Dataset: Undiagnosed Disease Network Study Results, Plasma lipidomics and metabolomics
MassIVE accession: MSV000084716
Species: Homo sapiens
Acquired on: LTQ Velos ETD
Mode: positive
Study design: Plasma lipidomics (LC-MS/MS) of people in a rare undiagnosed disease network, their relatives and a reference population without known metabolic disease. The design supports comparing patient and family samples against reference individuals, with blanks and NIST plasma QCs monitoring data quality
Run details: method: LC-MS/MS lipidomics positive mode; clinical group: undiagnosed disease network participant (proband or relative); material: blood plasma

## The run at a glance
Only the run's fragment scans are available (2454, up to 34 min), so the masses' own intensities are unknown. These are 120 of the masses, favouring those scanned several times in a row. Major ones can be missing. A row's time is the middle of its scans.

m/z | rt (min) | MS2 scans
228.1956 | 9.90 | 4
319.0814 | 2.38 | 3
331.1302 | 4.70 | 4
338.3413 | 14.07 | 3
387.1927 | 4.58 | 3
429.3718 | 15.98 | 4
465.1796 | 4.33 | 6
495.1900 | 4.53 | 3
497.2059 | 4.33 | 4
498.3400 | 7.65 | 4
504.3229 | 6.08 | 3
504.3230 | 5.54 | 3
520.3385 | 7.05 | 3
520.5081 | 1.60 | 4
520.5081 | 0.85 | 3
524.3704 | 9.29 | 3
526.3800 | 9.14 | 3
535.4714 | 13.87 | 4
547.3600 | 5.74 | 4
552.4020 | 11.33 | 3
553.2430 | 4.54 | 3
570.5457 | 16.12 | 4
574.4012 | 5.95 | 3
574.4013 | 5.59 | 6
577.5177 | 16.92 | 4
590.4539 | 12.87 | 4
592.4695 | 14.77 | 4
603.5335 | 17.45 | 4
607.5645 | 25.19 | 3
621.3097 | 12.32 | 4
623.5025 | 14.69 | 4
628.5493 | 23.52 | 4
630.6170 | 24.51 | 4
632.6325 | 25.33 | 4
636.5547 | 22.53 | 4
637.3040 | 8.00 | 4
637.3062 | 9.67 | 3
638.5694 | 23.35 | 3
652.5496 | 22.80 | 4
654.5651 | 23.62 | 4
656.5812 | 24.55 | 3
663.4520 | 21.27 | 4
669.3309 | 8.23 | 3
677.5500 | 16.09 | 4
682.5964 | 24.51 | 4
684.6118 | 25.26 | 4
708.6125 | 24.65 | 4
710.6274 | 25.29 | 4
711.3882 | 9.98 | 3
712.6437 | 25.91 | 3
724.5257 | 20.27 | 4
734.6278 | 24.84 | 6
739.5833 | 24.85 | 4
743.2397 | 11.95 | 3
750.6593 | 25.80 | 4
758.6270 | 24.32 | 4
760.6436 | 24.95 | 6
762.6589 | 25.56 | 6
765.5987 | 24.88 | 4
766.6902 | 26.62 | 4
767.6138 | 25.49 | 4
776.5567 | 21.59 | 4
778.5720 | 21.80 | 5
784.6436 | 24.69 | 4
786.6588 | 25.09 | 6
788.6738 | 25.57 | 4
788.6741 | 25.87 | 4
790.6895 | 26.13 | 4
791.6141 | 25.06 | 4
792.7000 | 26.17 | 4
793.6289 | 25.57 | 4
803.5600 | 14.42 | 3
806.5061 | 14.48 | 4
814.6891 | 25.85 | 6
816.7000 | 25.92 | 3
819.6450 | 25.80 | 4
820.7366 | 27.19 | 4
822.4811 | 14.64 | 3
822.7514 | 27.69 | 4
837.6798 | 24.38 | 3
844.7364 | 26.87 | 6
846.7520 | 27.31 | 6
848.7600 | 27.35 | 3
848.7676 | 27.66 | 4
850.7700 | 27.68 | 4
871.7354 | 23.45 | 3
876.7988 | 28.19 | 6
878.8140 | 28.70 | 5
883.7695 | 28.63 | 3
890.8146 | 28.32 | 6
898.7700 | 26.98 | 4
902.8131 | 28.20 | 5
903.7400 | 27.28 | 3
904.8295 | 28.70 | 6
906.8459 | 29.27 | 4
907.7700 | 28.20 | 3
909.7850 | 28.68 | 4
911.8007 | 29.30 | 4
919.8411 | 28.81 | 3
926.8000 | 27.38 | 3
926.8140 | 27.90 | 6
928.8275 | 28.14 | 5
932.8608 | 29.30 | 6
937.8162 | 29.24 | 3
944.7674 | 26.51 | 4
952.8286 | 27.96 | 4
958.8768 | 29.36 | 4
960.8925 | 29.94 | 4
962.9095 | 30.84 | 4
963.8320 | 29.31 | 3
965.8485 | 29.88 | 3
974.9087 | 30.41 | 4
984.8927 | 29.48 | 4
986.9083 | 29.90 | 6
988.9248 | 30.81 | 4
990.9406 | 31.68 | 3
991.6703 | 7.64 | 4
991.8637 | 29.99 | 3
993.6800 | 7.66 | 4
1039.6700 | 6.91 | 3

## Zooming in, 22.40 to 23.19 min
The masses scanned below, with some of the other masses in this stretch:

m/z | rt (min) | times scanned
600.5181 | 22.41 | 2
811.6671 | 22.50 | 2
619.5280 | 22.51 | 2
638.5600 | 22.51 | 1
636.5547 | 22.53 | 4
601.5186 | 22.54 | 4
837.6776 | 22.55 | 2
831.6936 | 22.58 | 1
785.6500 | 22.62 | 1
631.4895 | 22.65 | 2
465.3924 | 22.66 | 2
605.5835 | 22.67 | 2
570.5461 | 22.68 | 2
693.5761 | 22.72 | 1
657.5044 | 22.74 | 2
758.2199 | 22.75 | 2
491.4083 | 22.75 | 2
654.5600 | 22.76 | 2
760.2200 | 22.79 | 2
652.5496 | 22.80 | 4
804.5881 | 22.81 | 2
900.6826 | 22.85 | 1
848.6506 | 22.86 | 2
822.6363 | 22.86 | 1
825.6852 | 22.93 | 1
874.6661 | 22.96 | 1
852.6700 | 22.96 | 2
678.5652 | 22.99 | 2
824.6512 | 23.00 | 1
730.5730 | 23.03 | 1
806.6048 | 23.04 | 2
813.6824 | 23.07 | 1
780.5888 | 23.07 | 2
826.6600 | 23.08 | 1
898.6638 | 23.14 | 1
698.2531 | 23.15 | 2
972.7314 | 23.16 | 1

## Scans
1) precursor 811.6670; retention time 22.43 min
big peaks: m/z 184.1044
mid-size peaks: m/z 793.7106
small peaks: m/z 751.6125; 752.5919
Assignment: Composition C47H92N2O6P+; not identified further. A better scan would help confirm this. Some main peaks are unassigned, so the spectrum may be mixed.

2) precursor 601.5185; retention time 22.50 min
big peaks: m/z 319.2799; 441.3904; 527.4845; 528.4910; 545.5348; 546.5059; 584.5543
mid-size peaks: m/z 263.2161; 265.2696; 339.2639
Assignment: Tentative composition C39H69O4+. A better scan would help confirm this.

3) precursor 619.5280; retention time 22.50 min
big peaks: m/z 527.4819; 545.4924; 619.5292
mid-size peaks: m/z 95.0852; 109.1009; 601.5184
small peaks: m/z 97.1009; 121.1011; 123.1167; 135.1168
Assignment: Composition C39H71O5+; not identified further. (p = 0.97).
Fragment ions: 619.5292 = precursor | 601.5184 = C39H69O4+ (loss of H2O) | 545.4924 = C36H65O3+ (loss of C3H6O2) | 527.4819 = C36H63O2+ (loss of C3H8O3) | 135.1168 = C10H15+ | 123.1167 = C9H15+ | 121.1011 = C9H13+ | 109.1009 = C8H13+ | 97.1009 = C7H13+ | 95.0852 = C7H11+

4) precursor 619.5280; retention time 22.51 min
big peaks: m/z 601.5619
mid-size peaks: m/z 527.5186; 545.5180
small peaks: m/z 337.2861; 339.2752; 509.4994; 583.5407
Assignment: Reads as inorganic or metal-containing ion. (p = 0.80)

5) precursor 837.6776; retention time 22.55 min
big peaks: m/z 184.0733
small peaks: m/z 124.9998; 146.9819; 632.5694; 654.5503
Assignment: Likely the lipid SM 44:4;O2 (C49H93N2O6P, [M+H]+). (p = 0.77).
Fragment ions: 184.0733 = C5H15NO4P+ | 124.9998 = C2H6O4P+

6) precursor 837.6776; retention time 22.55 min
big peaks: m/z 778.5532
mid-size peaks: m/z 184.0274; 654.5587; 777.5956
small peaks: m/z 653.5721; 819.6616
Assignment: Tentative composition C49H94N2O6P+. A better scan would help confirm this. Some main peaks are unassigned, so the spectrum may be mixed.

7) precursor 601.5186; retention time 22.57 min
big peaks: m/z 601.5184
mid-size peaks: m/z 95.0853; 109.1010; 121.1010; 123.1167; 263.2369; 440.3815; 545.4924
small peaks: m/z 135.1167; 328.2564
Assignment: Likely formula C39H70O5 ([M+H-H2O]+, ion C39H69O4+). (p = 0.83).
Fragment ions: 601.5184 = precursor | 545.4924 = C36H65O3+ (loss of C3H4O) | 263.2369 = C18H31O+ | 135.1167 = C10H15+ | 123.1167 = C9H15+ | 121.1010 = C9H13+ | 109.1010 = C8H13+ | 95.0853 = C7H11+

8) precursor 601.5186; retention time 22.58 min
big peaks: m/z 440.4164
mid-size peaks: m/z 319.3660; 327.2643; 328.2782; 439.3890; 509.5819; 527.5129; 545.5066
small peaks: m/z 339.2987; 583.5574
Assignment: Tentative composition C39H69O4+. A better scan would help confirm this. Some main peaks are unassigned, so the spectrum may be mixed.

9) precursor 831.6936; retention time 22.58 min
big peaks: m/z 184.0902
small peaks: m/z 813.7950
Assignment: Tentative composition C47H96N2O7P+. A better scan would help confirm this.

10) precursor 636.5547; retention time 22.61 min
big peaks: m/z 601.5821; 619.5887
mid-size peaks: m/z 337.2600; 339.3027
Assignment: Tentative composition C39H74NO5+. A better scan would help confirm this. Some main peaks are unassigned, so the spectrum may be mixed.

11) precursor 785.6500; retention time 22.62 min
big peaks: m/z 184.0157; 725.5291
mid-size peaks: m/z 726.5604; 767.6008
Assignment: A weak lead: SM 40:2;O2, C45H89N2O6P, [M+H]+. A better scan would help confirm this. (p = 0.64).
Fragment ions: 184.0157 = C7H7NO3P+

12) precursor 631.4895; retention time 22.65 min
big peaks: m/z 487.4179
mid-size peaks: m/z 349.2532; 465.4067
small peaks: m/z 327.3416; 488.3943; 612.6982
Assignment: Composition C37H68NaO6+; not identified further. A better scan would help confirm this.

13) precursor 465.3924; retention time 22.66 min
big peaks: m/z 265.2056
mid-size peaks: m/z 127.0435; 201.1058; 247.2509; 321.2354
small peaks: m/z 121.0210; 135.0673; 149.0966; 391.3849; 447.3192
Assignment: Composition C29H53O4+; not identified further. A better scan would help confirm this. Some main peaks are unassigned, so the spectrum may be mixed.

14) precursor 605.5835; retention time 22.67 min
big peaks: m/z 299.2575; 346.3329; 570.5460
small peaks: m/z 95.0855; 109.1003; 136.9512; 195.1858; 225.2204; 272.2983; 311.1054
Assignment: Neutral losses: H2O + NH3 to 570.5460. Low-mass fragments fit 109.1003 C8H13+, 95.0855 C7H11+.

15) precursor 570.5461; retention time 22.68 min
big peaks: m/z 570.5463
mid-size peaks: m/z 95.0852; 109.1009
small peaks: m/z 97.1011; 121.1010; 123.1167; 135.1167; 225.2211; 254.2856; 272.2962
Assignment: Tentative composition C35H72NO4+. A better scan would help confirm this. (p = 0.77).
Fragment ions: 570.5463 = precursor | 225.2211 = C15H29O+ | 135.1167 = C10H15+ | 123.1167 = C9H15+ | 121.1010 = C9H13+ | 109.1009 = C8H13+ | 97.1011 = C7H13+ | 95.0852 = C7H11+

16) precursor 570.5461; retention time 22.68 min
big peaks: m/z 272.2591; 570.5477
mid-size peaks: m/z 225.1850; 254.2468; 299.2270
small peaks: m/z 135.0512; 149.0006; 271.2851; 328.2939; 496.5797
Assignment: Tentative composition C35H72NO4+. A better scan would help confirm this. (p = 0.76).
Fragment ions: 570.5477 = precursor | 272.2591 = C16H34NO2+ | 254.2468 = C16H32NO+ | 225.1850 = C14H25O2+

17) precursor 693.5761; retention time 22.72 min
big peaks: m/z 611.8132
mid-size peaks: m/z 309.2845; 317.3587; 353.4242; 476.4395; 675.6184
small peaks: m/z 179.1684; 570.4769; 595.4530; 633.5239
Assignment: Composition C41H77N2O6+; not identified further. This ion alone may not settle the call.

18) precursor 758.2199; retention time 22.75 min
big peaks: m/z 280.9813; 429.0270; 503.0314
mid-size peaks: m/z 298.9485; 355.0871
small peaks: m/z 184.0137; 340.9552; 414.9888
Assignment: Reads as siloxane background ion. A better scan would help confirm this. (p = 0.93)

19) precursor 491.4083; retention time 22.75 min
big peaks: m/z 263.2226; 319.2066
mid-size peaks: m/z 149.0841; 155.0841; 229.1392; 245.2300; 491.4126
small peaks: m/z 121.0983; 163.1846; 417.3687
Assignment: Composition C31H55O4+; not identified further. A better scan would help confirm this. Some main peaks are unassigned, so the spectrum may be mixed.

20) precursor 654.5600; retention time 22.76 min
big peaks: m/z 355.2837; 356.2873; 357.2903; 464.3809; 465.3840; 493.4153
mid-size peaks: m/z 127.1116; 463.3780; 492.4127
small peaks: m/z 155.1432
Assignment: Low-mass fragments fit 155.1432 C10H19O+, 127.1116 C8H15O+.

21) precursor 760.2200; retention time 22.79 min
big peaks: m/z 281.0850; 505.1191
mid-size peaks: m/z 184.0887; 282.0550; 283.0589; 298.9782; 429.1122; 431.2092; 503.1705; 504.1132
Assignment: Reads as siloxane background ion. A better scan would help confirm this. (p = 0.93)

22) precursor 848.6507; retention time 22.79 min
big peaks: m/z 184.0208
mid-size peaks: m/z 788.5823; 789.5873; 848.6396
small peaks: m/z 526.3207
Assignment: Tentative composition C50H91NO7P+. A better scan would help confirm this. Some main peaks are unassigned, so the spectrum may be mixed.

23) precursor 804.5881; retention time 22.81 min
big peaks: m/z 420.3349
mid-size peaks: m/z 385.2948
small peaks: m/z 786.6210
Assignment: Composition C47H83NO7P+; not identified further. (p = 0.98) Class: Glycerophospholipids. A better scan would help confirm this.

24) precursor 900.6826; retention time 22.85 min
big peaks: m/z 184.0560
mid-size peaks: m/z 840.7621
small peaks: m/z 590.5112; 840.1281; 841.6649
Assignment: Tentative composition C54H95NO7P+. A better scan would help confirm this.

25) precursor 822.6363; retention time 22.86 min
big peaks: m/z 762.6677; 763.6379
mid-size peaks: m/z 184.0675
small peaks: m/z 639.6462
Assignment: Tentative composition C48H89NO7P+. A better scan would help confirm this. (p = 0.73).
Fragment ions: 763.6379 = C47H88O5P+ (loss of CHNO2) | 639.6462 = C45H83O+

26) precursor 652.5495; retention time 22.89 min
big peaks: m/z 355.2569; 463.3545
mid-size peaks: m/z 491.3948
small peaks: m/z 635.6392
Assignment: Composition C39H74NO6+; not identified further. A better scan would help confirm this. Some main peaks are unassigned, so the spectrum may be mixed.

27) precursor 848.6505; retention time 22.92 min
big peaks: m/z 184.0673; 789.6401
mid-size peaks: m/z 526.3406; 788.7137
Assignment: Tentative composition C50H91NO7P+. Some main peaks are unassigned, so the spectrum may be mixed.

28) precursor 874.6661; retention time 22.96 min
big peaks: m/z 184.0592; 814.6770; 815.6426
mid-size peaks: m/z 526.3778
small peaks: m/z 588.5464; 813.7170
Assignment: Tentative composition C52H93NO7P+. A better scan would help confirm this.

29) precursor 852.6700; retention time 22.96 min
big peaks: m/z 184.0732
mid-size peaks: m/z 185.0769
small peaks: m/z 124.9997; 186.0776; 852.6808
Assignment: A weak lead: PC O-42:5, C50H92NO7P, [M+H]+. The selected precursor is its M+2 isotope peak. (p = 0.69)

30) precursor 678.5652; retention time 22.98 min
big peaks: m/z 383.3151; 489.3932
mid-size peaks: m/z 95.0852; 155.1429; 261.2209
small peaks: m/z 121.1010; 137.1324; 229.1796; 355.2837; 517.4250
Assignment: [M+NH4]+ of TG 38:3, C41H72O6 (rule-based lipid annotation). Sum composition; the individual chains are not resolved.
Fragment ions: 517.4250 = C33H57O4+ | 489.3932 = C31H53O4+ | 383.3151 = C23H43O4+ | 355.2837 = C21H39O4+ | 261.2209 = C18H29O+ | 229.1796 = C13H25O3+ | 155.1429 = C10H19O+ | 137.1324 = C10H17+ | 121.1010 = C9H13+ | 95.0852 = C7H11+

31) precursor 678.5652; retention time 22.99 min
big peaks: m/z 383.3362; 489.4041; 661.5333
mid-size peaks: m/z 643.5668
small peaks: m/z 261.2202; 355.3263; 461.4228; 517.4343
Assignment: Composition C41H76NO6+; not identified further. A better scan would help confirm this.

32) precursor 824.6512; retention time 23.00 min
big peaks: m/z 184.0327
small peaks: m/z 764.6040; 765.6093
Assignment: Tentative composition C48H91NO7P+. A better scan would help confirm this.

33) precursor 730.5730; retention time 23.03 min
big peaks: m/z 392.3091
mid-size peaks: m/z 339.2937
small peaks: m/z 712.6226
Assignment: Tentative composition C41H81NO7P+. (p = 0.85) Class: Glycerophospholipids.

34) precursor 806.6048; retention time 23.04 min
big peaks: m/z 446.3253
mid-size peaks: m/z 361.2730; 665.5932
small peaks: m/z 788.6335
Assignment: A weak lead: PE O-42:6, C47H84NO7P, [M+H]+. (p = 0.70).
Fragment ions: 446.3253 = C27H44NO4+ | 361.2730 = C23H37O3+

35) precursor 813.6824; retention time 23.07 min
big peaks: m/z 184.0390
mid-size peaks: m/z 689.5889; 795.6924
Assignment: A weak lead: SM 42:2;O2, C47H93N2O6P, [M+H]+. A better scan would help confirm this. (p = 0.70).
Fragment ions: 184.0390 = C11H6NO2+

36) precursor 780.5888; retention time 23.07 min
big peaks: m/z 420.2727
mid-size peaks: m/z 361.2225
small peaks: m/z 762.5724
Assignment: Tentative composition C45H83NO7P+. A better scan would help confirm this.

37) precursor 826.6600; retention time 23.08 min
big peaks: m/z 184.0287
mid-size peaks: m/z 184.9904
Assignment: Tentative composition C48H91NO7P+. The selected precursor is its M+2 isotope peak. (p = 0.54)

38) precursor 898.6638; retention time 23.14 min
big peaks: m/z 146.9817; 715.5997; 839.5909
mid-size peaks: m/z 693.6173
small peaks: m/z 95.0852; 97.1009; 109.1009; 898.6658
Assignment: A weak lead: PC O-44:6, C52H94NO7P, [M+Na]+. (p = 0.67).
Fragment ions: 898.6658 = precursor | 839.5909 = C49H85NaO7P+ (loss of C3H9N) | 146.9817 = C2H5NaO4P+ | 109.1009 = C8H13+ | 97.1009 = C7H13+ | 95.0852 = C7H11+

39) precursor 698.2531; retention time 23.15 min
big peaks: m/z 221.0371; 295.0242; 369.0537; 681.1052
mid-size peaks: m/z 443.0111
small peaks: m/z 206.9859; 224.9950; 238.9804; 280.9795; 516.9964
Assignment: Reads as siloxane background ion. A better scan would help confirm this. (p = 0.93)

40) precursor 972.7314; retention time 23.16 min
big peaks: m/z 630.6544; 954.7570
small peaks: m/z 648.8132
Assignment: Tentative composition C54H102NO13+. A better scan would help confirm this. Some main peaks are unassigned, so the spectrum may be mixed.

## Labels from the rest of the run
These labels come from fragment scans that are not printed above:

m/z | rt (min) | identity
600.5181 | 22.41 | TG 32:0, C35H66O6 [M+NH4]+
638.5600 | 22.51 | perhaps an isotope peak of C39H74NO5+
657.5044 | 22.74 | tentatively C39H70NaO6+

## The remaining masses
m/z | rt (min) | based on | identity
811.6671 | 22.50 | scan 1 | probably C47H92N2O6P+ (the spectrum may be mixed)
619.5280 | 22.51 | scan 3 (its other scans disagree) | C39H71O5+
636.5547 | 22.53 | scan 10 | tentatively C39H74NO5+ (the spectrum may be mixed)
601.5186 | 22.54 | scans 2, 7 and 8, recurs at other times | probably C39H70O5 [M+H-H2O]+ (perhaps background, or a peak's tail)
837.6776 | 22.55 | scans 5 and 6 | likely SM 44:4;O2, C49H93N2O6P [M+H]+
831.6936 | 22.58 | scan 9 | tentatively C47H96N2O7P+
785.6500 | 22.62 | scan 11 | tentatively SM 40:2;O2, C45H89N2O6P [M+H]+
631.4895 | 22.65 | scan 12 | probably C37H68NaO6+
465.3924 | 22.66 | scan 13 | probably C29H53O4+ (the spectrum may be mixed)
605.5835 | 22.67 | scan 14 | unknown
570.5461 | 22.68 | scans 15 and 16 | tentatively C35H72NO4+
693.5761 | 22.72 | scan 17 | probably C41H77N2O6+
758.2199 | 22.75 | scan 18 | probably a siloxane background ion
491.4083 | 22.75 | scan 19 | probably C31H55O4+ (the spectrum may be mixed)
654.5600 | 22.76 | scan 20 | unknown
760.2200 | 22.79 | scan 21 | probably a siloxane background ion
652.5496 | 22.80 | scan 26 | probably C39H74NO6+ (the spectrum may be mixed)
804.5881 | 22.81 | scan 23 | probably C47H83NO7P+
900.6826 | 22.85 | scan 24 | tentatively C54H95NO7P+
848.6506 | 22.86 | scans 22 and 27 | tentatively C50H91NO7P+ (the spectrum may be mixed)
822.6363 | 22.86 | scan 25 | tentatively C48H89NO7P+
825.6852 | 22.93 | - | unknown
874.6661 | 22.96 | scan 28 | tentatively C52H93NO7P+
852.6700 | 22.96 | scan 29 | perhaps an isotope peak of C50H93NO7P+
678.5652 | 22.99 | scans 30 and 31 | TG 38:3, C41H72O6 [M+NH4]+
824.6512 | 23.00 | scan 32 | tentatively C48H91NO7P+
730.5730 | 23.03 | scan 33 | tentatively C41H81NO7P+
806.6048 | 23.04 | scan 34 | tentatively PE O-42:6, C47H84NO7P [M+H]+
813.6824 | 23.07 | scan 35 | tentatively SM 42:2;O2, C47H93N2O6P [M+H]+
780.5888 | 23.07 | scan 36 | tentatively C45H83NO7P+
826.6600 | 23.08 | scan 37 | perhaps an isotope peak of C48H91NO7P+
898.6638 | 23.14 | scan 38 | tentatively PC O-44:6, C52H94NO7P [M+Na]+
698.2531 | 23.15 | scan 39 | probably a siloxane background ion
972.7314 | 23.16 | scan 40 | tentatively C54H102NO13+ (the spectrum may be mixed)